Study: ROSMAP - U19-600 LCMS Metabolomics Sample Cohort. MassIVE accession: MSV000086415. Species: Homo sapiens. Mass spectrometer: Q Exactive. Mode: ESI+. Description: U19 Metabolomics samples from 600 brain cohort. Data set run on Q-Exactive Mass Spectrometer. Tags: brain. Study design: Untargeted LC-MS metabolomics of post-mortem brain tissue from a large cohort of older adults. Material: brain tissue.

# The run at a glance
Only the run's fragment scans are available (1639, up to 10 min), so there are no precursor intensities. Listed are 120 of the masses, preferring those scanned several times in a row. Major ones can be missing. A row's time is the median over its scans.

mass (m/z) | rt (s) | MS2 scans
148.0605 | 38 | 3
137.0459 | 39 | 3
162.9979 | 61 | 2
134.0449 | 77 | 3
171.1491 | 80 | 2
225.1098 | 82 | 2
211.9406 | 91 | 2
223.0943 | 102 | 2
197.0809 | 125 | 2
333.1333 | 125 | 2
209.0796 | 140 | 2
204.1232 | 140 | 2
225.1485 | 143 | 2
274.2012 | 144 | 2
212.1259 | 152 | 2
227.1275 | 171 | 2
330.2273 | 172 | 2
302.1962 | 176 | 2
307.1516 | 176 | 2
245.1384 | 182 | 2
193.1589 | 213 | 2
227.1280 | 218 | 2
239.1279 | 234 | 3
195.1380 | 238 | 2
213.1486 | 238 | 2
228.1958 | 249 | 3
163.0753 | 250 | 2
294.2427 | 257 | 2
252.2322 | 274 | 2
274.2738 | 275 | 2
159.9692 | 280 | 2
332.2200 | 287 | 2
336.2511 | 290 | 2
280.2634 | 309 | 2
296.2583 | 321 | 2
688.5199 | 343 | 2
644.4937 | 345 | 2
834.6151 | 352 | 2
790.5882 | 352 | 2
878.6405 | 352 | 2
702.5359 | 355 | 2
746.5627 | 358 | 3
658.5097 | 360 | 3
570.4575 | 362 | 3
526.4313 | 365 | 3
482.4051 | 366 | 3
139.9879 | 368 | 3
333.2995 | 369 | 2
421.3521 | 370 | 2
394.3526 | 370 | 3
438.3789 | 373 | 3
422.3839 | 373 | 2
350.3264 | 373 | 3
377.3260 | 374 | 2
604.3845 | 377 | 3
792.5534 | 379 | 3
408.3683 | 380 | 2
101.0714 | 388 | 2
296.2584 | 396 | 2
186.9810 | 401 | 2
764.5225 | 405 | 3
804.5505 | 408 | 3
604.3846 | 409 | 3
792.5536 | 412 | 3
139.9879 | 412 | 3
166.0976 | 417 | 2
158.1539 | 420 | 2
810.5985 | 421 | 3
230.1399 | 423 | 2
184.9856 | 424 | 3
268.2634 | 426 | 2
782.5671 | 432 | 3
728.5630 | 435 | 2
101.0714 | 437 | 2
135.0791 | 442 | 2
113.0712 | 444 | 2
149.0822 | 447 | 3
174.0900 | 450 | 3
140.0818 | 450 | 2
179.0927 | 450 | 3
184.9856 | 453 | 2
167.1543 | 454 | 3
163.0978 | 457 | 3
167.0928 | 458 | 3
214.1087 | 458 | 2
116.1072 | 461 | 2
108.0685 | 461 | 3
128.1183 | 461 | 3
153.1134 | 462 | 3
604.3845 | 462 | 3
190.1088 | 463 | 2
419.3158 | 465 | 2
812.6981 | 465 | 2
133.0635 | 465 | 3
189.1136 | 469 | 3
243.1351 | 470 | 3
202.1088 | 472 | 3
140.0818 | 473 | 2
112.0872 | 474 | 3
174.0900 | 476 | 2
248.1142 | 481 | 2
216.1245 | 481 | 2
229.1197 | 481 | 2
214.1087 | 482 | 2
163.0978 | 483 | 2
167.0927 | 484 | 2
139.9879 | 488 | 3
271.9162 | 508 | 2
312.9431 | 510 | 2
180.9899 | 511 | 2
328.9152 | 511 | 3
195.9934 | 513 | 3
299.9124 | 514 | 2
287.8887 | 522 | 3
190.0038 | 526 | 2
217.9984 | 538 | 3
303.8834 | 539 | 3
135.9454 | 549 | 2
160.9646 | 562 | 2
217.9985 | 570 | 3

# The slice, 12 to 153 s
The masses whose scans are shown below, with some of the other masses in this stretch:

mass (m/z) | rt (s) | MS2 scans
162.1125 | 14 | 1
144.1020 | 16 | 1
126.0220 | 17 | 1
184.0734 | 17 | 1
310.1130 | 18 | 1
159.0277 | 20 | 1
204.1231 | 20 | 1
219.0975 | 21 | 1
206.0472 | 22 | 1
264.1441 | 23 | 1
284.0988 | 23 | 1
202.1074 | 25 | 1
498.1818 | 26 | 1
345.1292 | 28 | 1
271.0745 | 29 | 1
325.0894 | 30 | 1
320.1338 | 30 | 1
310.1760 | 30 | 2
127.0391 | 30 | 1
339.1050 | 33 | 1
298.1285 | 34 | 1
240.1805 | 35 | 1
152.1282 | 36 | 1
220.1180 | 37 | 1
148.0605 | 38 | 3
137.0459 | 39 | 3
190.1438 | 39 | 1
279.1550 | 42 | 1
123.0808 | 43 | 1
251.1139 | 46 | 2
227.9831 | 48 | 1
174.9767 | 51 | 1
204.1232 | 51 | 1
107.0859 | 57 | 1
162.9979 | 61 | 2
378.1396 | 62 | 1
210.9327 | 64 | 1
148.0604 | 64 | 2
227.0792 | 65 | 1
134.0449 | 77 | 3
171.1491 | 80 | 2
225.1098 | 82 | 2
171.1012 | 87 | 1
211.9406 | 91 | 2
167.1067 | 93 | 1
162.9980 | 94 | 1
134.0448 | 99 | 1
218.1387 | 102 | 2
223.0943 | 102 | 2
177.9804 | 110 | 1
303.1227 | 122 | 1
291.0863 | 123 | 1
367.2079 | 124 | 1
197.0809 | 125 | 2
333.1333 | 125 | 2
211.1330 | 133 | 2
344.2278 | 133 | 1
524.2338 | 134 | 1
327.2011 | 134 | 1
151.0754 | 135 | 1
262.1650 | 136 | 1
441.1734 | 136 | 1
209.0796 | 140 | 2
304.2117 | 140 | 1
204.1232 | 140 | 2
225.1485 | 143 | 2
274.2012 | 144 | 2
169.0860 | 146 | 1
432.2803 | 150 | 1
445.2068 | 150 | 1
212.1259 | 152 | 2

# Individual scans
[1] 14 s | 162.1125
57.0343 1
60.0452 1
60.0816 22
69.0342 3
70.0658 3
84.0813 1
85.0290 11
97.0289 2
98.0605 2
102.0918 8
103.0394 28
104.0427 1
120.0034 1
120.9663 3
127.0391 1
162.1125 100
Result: Composition C7H16NO3+; not identified further. Estimated probability 1.00.
Fragment ions: 162.1125 = C7H16NO3+ precursor; 103.0394 = C4H7O3+; 102.0918 = C5H12NO+; 98.0605 = C5H8NO+; 85.0290 = C4H5O2+; 84.0813 = C5H10N+; 70.0658 = C4H8N+; 69.0342 = C4H5O+; 60.0816 = C3H10N+; 60.0452 = C2H6NO+; 57.0343 = C3H5O+

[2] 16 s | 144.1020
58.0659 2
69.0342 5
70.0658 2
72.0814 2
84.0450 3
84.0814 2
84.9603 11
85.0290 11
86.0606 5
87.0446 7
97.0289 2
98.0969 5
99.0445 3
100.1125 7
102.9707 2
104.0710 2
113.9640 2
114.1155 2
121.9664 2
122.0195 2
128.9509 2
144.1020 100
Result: Composition C7H14NO2+; not identified further. Estimated probability 0.93.
Fragment ions: 144.1020 = C7H14NO2+ precursor; 104.0710 = C4H10NO2+; 100.1125 = C6H14N+; 99.0445 = C5H7O2+; 98.0969 = C6H12N+; 87.0446 = C4H7O2+; 86.0606 = C4H8NO+; 85.0290 = C4H5O2+; 84.0814 = C5H10N+; 84.0450 = C4H6NO+; 72.0814 = C4H10N+; 70.0658 = C4H8N+; 69.0342 = C4H5O+; 58.0659 = C3H8N+

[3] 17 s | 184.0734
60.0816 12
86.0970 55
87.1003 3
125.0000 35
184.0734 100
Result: Level 2: Phosphocholine | C5H15NO4P | [M]+ | C(C[N+](C)(C)C)OP(=O)(O)O No standard was run, so an isomer is possible. Compound class: Organonitrogen compounds.
Fragment ions: 184.0734 = C5H15NO4P+ precursor; 125.0000 = C2H6O4P+; 86.0970 = C5H12N+; 60.0816 = C3H10N+ protonated trimethylamine

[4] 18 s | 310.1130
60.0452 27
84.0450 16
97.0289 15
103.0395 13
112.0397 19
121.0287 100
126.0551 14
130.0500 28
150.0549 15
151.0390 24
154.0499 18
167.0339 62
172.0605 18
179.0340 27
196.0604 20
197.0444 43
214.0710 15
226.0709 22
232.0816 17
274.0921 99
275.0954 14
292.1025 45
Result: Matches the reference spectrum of N-acetylneuraminate. Formula C11H19NO9, ion [M+H]+, structure CC(=O)NC1C(O)CC(O)(C(=O)O)OC1C(O)C(O)CO. Alternative with the same formula: Aceneuramic acid (CC(=O)NC(C(O)CC(=O)C(=O)O)C(O)C(O)C(O)CO).
Fragment ions: 292.1025 = C11H18NO8+; 274.0921 = C11H16NO7+; 232.0816 = C9H14NO6+; 214.0710 = C9H12NO5+; 197.0444 = C9H9O5+; 196.0604 = C9H10NO4+; 179.0340 = C9H7O4+; 172.0605 = C7H10NO4+; 167.0339 = C8H7O4+; 154.0499 = C7H8NO3+; 151.0390 = C8H7O3+; 150.0549 = C8H8NO2+; 130.0500 = C5H8NO3+; 126.0551 = C6H8NO2+; 121.0287 = C7H5O2+; 112.0397 = C5H6NO2+; 103.0395 = C4H7O3+; 84.0450 = C4H6NO+; 60.0452 = C2H6NO+

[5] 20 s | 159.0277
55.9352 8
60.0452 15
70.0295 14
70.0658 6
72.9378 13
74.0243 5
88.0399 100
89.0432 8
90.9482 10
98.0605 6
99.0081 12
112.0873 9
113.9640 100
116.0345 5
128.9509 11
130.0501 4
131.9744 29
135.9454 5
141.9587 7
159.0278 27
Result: Best ion formula, uncertain: C5H4N4NaO+. Another ion of the same compound would help confirm this. Much of the strong signal is not assigned to this ion.

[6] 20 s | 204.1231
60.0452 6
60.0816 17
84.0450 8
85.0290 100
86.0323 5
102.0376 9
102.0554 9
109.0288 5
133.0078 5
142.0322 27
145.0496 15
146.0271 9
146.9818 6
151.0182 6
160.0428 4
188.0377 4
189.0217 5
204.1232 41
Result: Composition C9H18NO4+; not identified further. Estimated probability 1.00.
Fragment ions: 204.1232 = C9H18NO4+ precursor; 145.0496 = C6H9O4+; 109.0288 = C6H5O2+; 102.0554 = C4H8NO2+; 85.0290 = C4H5O2+; 84.0450 = C4H6NO+; 60.0816 = C3H10N+; 60.0452 = C2H6NO+

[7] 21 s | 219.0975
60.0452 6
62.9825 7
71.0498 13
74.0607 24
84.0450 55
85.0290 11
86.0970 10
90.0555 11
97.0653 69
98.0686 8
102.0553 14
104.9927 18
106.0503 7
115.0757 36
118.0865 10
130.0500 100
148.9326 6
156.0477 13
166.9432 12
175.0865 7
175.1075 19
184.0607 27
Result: C8H15N2O5+; most likely C8H14N2O5 as [M+H]+. No structure assigned. Estimated probability 0.90.
Fragment ions: 184.0607 = C8H10NO4+; 175.1075 = C7H15N2O3+; 130.0500 = C5H8NO3+; 118.0865 = C5H12NO2+; 115.0757 = C6H11O2+; 106.0503 = C3H8NO3+; 102.0553 = C4H8NO2+; 97.0653 = C6H9O+; 90.0555 = C3H8NO2+; 86.0970 = C5H12N+; 85.0290 = C4H5O2+; 84.0450 = C4H6NO+; 74.0607 = C3H8NO+; 71.0498 = C4H7O+; 60.0452 = C2H6NO+
Structure candidates for C8H14N2O5 [M+H]+, most likely first: N-lactoylglutamine, CC(O)C(=O)NC(CCC(N)=O)C(=O)O 0.16; CC(NC(=O)CCC(N)C(=O)O)C(=O)O 0.07; Alanine glutamate, CC(N)C(=O)NC(CCC(=O)O)C(=O)O 0.04; not listed 0.73

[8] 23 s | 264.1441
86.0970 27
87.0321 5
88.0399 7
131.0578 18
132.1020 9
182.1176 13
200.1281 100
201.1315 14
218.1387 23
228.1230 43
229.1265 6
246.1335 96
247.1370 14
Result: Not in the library, but it fragments like a known compound (CC(C)CC(NC(C=O)C(O)C(O)C(O)CO)C(=O)O) offset by -30.0106 = -CH2O. So [M+H]+ of C11H21NO6. The scaffold is a hypothesis.
Fragment ions: 246.1335 = C11H20NO5+; 228.1230 = C11H18NO4+; 218.1387 = C10H20NO4+; 200.1281 = C10H18NO3+; 182.1176 = C10H16NO2+; 132.1020 = C6H14NO2+; 88.0399 = C3H6NO2+; 86.0970 = C5H12N+

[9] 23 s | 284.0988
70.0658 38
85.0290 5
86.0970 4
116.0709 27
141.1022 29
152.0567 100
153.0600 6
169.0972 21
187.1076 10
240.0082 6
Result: C10H14N5O5+; most likely C10H13N5O5 as [M+H]+. No structure assigned. Estimated probability 0.94. Class: Purine nucleosides.
Fragment ions: 169.0972 = C8H13N2O2+; 152.0567 = C5H6N5O+; 141.1022 = C7H13N2O+; 116.0709 = C5H10NO2+; 85.0290 = C4H5O2+; 70.0658 = C4H8N+
Structure candidates for C10H13N5O5 [M+H]+, most likely first: Guanosine, Nc1nc2c(ncn2C2OC(CO)C(O)C2O)c(=O)[nH]1 0.18; Crotonoside, Nc1nc(O)nc2c1ncn2C1OC(CO)C(O)C1O 0.04; not listed 0.78

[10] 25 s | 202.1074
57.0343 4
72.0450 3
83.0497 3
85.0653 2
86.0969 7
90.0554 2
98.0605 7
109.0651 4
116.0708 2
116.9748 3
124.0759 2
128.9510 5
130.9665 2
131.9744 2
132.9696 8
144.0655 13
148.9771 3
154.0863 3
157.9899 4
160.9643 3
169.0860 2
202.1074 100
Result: Composition C9H16NO4+; not identified further. Estimated probability 0.98.
Fragment ions: 202.1074 = C9H16NO4+ precursor; 154.0863 = C8H12NO2+; 144.0655 = C6H10NO3+; 124.0759 = C7H10NO+; 116.0708 = C5H10NO2+; 109.0651 = C7H9O+; 98.0605 = C5H8NO+; 90.0554 = C3H8NO2+; 86.0969 = C5H12N+; 85.0653 = C5H9O+; 83.0497 = C5H7O+; 72.0450 = C3H6NO+; 57.0343 = C3H5O+

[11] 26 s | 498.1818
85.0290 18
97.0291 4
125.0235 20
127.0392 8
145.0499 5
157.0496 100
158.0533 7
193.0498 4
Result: C19H32NO14+; most likely C19H28O14 as [M+NH4]+. No structure assigned. Estimated probability 1.00.
Fragment ions: 193.0498 = C10H9O4+; 157.0496 = C7H9O4+; 145.0499 = C6H9O4+; 127.0392 = C6H7O3+; 125.0235 = C6H5O3+; 97.0291 = C5H5O2+; 85.0290 = C4H5O2+
Structure candidates for C19H28O14 [M+NH4]+, most likely first: COc1cc(OC2OC(COC3OC(CO)C(O)C(O)C3O)C(O)C(O)C2O)cc(O)c1O (in silico) 0.09; COc1c(O)cc(OC2OC(COC3OC(CO)C(O)C(O)C3O)C(O)C(O)C2O)cc1O (in silico) 0.04; not listed 0.87

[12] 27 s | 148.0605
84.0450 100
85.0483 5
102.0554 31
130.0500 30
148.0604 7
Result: Neutral formula C5H9NO4 ([M+H]+); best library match glutamic acid, SMILES NC(CCC(=O)O)C(=O)O.
Fragment ions: 148.0604 = C5H10NO4+ precursor; 130.0500 = C5H8NO3+; 102.0554 = C4H8NO2+; 84.0450 = C4H6NO+

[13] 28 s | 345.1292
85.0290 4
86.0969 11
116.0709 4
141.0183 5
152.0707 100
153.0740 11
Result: [M+NH4]+ of C14H17NO8: Acetaminophen glucuronide, CC(=O)Nc1ccc(OC2OC(C(=O)O)C(O)C(O)C2O)cc1, or an isomer much like it. Estimated probability 0.94. Class: Organooxygen compounds.
Fragment ions: 152.0707 = C8H10NO2+; 141.0183 = C6H5O4+; 116.0709 = C5H10NO2+; 86.0969 = C5H12N+; 85.0290 = C4H5O2+

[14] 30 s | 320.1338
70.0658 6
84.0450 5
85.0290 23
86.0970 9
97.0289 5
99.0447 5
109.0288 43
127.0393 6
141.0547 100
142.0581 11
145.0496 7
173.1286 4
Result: C13H22NO8+; most likely C13H18O8 as [M+NH4]+. No structure assigned. Estimated probability 0.97. Class: Organooxygen compounds.
Fragment ions: 145.0496 = C6H9O4+; 141.0547 = C7H9O3+; 127.0393 = C6H7O3+; 109.0288 = C6H5O2+; 99.0447 = C5H7O2+; 97.0289 = C5H5O2+; 85.0290 = C4H5O2+
Structure candidates for C13H18O8 [M+NH4]+, most likely first: Methoxybenzenediol + O-Hex, COc1cc(O)ccc1OC1OC(CO)C(O)C(O)C1O 0.26; COc1cc(O)cc(OC2OC(CO)C(O)C(O)C2O)c1 0.13; Tachioside, COc1cc(OC2OC(CO)C(O)C(O)C2O)ccc1O 0.12; COc1ccc(O)c(OC2OC(CO)C(O)C(O)C2O)c1 0.07; COc1c(O)cccc1OC1OC(CO)C(O)C(O)C1O 0.06; not listed 0.36

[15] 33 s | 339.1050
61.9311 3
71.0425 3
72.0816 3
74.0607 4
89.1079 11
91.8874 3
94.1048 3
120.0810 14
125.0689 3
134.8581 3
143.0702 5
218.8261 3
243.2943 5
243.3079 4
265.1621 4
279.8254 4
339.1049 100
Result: Fragments with one fitting formula: 143.0702 C7H11O3+, 120.0810 C8H10N+, 89.1079 C4H13N2+, 74.0607 C3H8NO+. Commonly read as 120.0810 (phenylalanine immonium), though other structures fit. No confident formula. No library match.

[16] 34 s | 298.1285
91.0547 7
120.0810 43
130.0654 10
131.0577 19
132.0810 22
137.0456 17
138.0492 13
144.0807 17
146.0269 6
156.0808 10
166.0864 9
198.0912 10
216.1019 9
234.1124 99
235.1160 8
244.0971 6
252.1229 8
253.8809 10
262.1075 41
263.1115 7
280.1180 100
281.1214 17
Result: C14H20NO6+; most likely C14H19NO6 as [M+H]+. No structure assigned. Estimated probability 0.95. Class: Carboxylic acids and derivatives.
Fragment ions: 280.1180 = C14H18NO5+; 262.1075 = C14H16NO4+; 252.1229 = C13H18NO4+; 244.0971 = C14H14NO3+; 234.1124 = C13H16NO3+; 216.1019 = C13H14NO2+; 198.0912 = C13H12NO+; 166.0864 = C9H12NO2+; 156.0808 = C11H10N+; 144.0807 = C10H10N+; 137.0456 = C4H9O5+; 132.0810 = C9H10N+; 130.0654 = C9H8N+; 120.0810 = C8H10N+; 91.0547 = C7H7+
Structure candidates for C14H19NO6 [M+H]+, most likely first: O=C(O)C(Cc1ccccc1)NCC1(O)OCC(O)C1O 0.24; O=C(O)C(Cc1ccccc1)NCC(=O)C(O)C(O)CO 0.19; not listed 0.57

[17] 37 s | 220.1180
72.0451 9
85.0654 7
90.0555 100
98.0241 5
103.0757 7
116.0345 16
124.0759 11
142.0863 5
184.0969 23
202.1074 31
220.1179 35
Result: C9H17NO5, seen as [M+H]+. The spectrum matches pantothenic acid, CC(C)(CO)C(O)C(=O)NCCC(=O)O (MSI level 2). Class: Organic oxygen compounds > Organooxygen compounds.
Fragment ions: 220.1179 = C9H18NO5+ precursor; 202.1074 = C9H16NO4+; 184.0969 = C9H14NO3+; 142.0863 = C7H12NO2+; 124.0759 = C7H10NO+; 116.0345 = C4H6NO3+ (*C(=O)NCCC(=O)O); 103.0757 = C5H11O2+ (*C(O)C(C)(C)CO); 98.0241 = C4H4NO2+; 90.0555 = C3H8NO2+; 85.0654 = C5H9O+; 72.0451 = C3H6NO+

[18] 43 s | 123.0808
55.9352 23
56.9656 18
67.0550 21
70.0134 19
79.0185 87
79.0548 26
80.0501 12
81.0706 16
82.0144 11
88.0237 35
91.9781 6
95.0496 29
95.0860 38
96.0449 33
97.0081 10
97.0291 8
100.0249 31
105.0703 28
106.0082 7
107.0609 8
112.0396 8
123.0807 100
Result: C8H11O+; most likely C8H10O as [M+H]+. No structure assigned. Estimated probability 0.95.
Fragment ions: 123.0807 = C8H11O+ precursor; 105.0703 = C8H9+; 95.0860 = C7H11+; 95.0496 = C6H7O+; 81.0706 = C6H9+; 79.0548 = C6H7+; 79.0185 = C5H3O+; 67.0550 = C5H7+

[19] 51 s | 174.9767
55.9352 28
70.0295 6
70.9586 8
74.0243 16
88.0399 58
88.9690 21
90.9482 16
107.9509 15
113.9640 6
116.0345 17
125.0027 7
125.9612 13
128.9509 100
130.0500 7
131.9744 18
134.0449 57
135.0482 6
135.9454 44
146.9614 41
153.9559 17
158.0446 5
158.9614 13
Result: Likely inorganic or metal-containing ion. Estimated probability 0.80.

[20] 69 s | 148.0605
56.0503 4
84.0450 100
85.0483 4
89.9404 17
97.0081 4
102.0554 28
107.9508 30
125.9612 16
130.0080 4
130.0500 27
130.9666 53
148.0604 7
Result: Composition C5H10NO4+; not identified further. Estimated probability 1.00. Class: Carboxylic acids and derivatives. May be an in-source fragment.
Fragment ions: 148.0604 = C5H10NO4+ precursor; 130.0500 = C5H8NO3+; 102.0554 = C4H8NO2+; 84.0450 = C4H6NO+; 56.0503 = C3H6N+

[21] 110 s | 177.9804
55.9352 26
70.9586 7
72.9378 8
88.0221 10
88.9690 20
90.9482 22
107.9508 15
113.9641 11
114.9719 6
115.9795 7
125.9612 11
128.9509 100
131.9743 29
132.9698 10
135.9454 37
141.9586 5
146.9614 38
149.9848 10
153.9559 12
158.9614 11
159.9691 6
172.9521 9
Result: Likely inorganic or metal-containing ion. Estimated probability 0.80.

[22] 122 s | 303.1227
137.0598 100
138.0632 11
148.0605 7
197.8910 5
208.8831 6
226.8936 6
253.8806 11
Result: C17H19O5+; most likely C17H18O5 as [M+H]+. No structure assigned. Estimated probability 0.95.
Fragment ions: 137.0598 = C8H9O2+

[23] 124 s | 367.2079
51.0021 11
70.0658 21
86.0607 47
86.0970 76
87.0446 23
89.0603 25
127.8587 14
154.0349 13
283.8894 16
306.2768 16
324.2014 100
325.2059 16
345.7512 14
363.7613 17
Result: Fragments with one fitting formula: 89.0603 C4H9O2+, 87.0446 C4H7O2+, 86.0970 C5H12N+, 86.0607 C4H8NO+, 70.0658 C4H8N+. Commonly read as 89.0603 (polyethylene glycol unit), 86.0970 (leucine or isoleucine immonium), 70.0658 (proline immonium), though other structures fit. No confident formula. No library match.

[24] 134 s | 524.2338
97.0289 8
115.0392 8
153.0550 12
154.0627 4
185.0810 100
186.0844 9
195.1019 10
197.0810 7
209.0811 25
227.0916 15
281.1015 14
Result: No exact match. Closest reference: Kelampayoside A, COc1cc(OC2OC(COC3OCC(O)(CO)C3O)C(O)C(O)C2O)cc(OC)c1OC ([M+NH4]+ 496.2025), shifted by +28.0313 (+C2H4). So [M+NH4]+ of C22H34O13. The scaffold is a hypothesis.
Fragment ions: 227.0916 = C11H15O5+; 209.0811 = C11H13O4+; 197.0810 = C10H13O4+; 195.1019 = C11H15O3+; 185.0810 = C9H13O4+; 153.0550 = C8H9O3+; 115.0392 = C5H7O3+; 97.0289 = C5H5O2+

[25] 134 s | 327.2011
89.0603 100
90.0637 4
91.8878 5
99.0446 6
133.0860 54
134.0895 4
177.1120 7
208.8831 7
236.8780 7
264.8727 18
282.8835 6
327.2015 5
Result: heptaethylene glycol, OCCOCCOCCOCCOCCOCCOCCO; C14H30O8, [M+H]+. No standard was run. Estimated probability 0.92. Class: Organooxygen compounds.
Fragment ions: 327.2015 = C14H31O8+ precursor; 177.1120 = C8H17O4+ (*CCOCCOCCOCCO); 133.0860 = C6H13O3+ (*CCOCCOCCO); 99.0446 = C5H7O2+; 89.0603 = C4H9O2+ (*CCOCCO)
Structure candidates for C14H30O8 [M+H]+, most likely first: heptaethylene glycol, OCCOCCOCCOCCOCCOCCOCCO 0.92; not listed 0.08

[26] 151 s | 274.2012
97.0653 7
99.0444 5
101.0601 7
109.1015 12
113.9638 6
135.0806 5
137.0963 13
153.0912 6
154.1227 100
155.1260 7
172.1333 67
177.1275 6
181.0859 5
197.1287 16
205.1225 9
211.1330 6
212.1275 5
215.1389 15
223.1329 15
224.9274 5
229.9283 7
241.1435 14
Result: Composition C14H28NO4+; not identified further. Estimated probability 0.98.
Fragment ions: 211.1330 = C12H19O3+; 177.1275 = C12H17O+; 172.1333 = C9H18NO2+; 154.1227 = C9H16NO+; 137.0963 = C9H13O+; 135.0806 = C9H11O+; 109.1015 = C8H13+; 101.0601 = C5H9O2+; 99.0444 = C5H7O2+; 97.0653 = C6H9O+

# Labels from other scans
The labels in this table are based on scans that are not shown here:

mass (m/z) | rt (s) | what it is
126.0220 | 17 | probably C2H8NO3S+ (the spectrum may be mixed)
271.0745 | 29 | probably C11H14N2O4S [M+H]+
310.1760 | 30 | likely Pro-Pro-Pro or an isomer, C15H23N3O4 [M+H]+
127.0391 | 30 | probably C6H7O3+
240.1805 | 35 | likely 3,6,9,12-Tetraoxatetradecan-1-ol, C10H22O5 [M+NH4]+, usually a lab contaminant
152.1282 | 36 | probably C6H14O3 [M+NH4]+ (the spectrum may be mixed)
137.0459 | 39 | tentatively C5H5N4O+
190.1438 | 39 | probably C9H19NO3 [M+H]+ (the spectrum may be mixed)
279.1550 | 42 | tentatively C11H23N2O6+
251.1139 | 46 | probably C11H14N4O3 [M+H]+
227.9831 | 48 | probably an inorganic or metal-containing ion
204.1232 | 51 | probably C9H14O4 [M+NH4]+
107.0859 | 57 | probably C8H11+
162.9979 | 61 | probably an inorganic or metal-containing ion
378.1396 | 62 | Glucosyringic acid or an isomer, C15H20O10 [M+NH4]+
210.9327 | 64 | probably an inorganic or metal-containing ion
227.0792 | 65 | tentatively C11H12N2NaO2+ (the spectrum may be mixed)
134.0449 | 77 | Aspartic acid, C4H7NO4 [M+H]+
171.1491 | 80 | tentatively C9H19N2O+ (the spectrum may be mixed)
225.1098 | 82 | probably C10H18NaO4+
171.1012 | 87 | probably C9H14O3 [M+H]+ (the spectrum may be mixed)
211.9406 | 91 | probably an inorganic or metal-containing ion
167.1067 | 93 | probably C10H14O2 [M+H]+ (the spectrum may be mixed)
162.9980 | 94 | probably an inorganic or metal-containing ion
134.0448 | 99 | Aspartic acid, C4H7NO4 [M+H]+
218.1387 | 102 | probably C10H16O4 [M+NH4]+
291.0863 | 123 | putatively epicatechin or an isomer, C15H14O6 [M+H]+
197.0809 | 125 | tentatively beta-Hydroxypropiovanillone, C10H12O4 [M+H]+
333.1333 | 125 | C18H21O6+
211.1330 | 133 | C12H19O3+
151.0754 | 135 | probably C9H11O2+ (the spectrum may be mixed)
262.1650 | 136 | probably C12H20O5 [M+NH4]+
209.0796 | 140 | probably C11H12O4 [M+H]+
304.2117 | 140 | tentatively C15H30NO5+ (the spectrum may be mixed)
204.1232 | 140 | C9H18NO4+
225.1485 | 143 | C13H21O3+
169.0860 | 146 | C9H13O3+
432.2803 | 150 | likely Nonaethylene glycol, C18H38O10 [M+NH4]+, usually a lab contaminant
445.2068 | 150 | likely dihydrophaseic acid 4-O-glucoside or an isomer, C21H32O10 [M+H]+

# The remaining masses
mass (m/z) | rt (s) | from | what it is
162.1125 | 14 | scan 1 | C7H16NO3+
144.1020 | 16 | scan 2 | C7H14NO2+
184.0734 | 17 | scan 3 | putatively Phosphocholine, C5H15NO4P [M]+
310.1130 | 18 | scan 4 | putatively N-acetylneuraminate or an isomer, C11H19NO9 [M+H]+
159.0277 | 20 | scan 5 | tentatively C5H4N4NaO+ (the spectrum may be mixed)
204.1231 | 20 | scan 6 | C9H18NO4+
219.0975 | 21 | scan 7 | probably C8H14N2O5 [M+H]+
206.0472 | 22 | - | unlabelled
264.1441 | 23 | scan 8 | probably C11H21NO6 [M+H]+
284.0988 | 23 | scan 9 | probably C10H13N5O5 [M+H]+
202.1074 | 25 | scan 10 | C9H16NO4+
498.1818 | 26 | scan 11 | probably C19H28O14 [M+NH4]+
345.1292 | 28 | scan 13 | Acetaminophen glucuronide or an isomer, C14H17NO8 [M+NH4]+
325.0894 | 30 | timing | probably [M+Na]+ of the molecule that gives 320.1338 (C13H18O8)
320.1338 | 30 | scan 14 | probably C13H18O8 [M+NH4]+
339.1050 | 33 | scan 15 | unlabelled
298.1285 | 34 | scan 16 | probably C14H19NO6 [M+H]+
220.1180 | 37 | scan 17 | putatively pantothenic acid, C9H17NO5 [M+H]+
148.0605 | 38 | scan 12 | putatively glutamic acid, C5H9NO4 [M+H]+
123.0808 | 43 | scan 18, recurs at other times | probably C8H10O [M+H]+ (perhaps background, or a peak's tail)
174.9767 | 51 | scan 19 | probably an inorganic or metal-containing ion
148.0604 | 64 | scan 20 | C5H10NO4+
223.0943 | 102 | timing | probably [M+Na]+ of the molecule that gives 218.1387 (C10H16O4)
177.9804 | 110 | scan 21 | probably an inorganic or metal-containing ion
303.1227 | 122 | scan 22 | probably C17H18O5 [M+H]+
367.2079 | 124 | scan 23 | unlabelled
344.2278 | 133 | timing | probably [M+NH4]+ of the molecule that gives 327.2011 (heptaethylene glycol), usually a lab contaminant
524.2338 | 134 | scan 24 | probably C22H34O13 [M+NH4]+
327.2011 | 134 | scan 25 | heptaethylene glycol, C14H30O8 [M+H]+, usually a lab contaminant
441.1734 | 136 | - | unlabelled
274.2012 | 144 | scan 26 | C14H28NO4+
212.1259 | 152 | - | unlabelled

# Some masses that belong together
- At 30 s, 2 masses probably come from one molecule, C13H18O8: 320.1338 [M+NH4]+ and 325.0894 [M+Na]+.
- At 102 s, 2 masses probably come from one molecule, C10H16O4: 218.1387 [M+NH4]+ and 223.0943 [M+Na]+.
- At 134 s, 2 masses probably come from one molecule, heptaethylene glycol (C14H30O8), usually a lab contaminant: 327.2011 [M+H]+ and 344.2278 [M+NH4]+.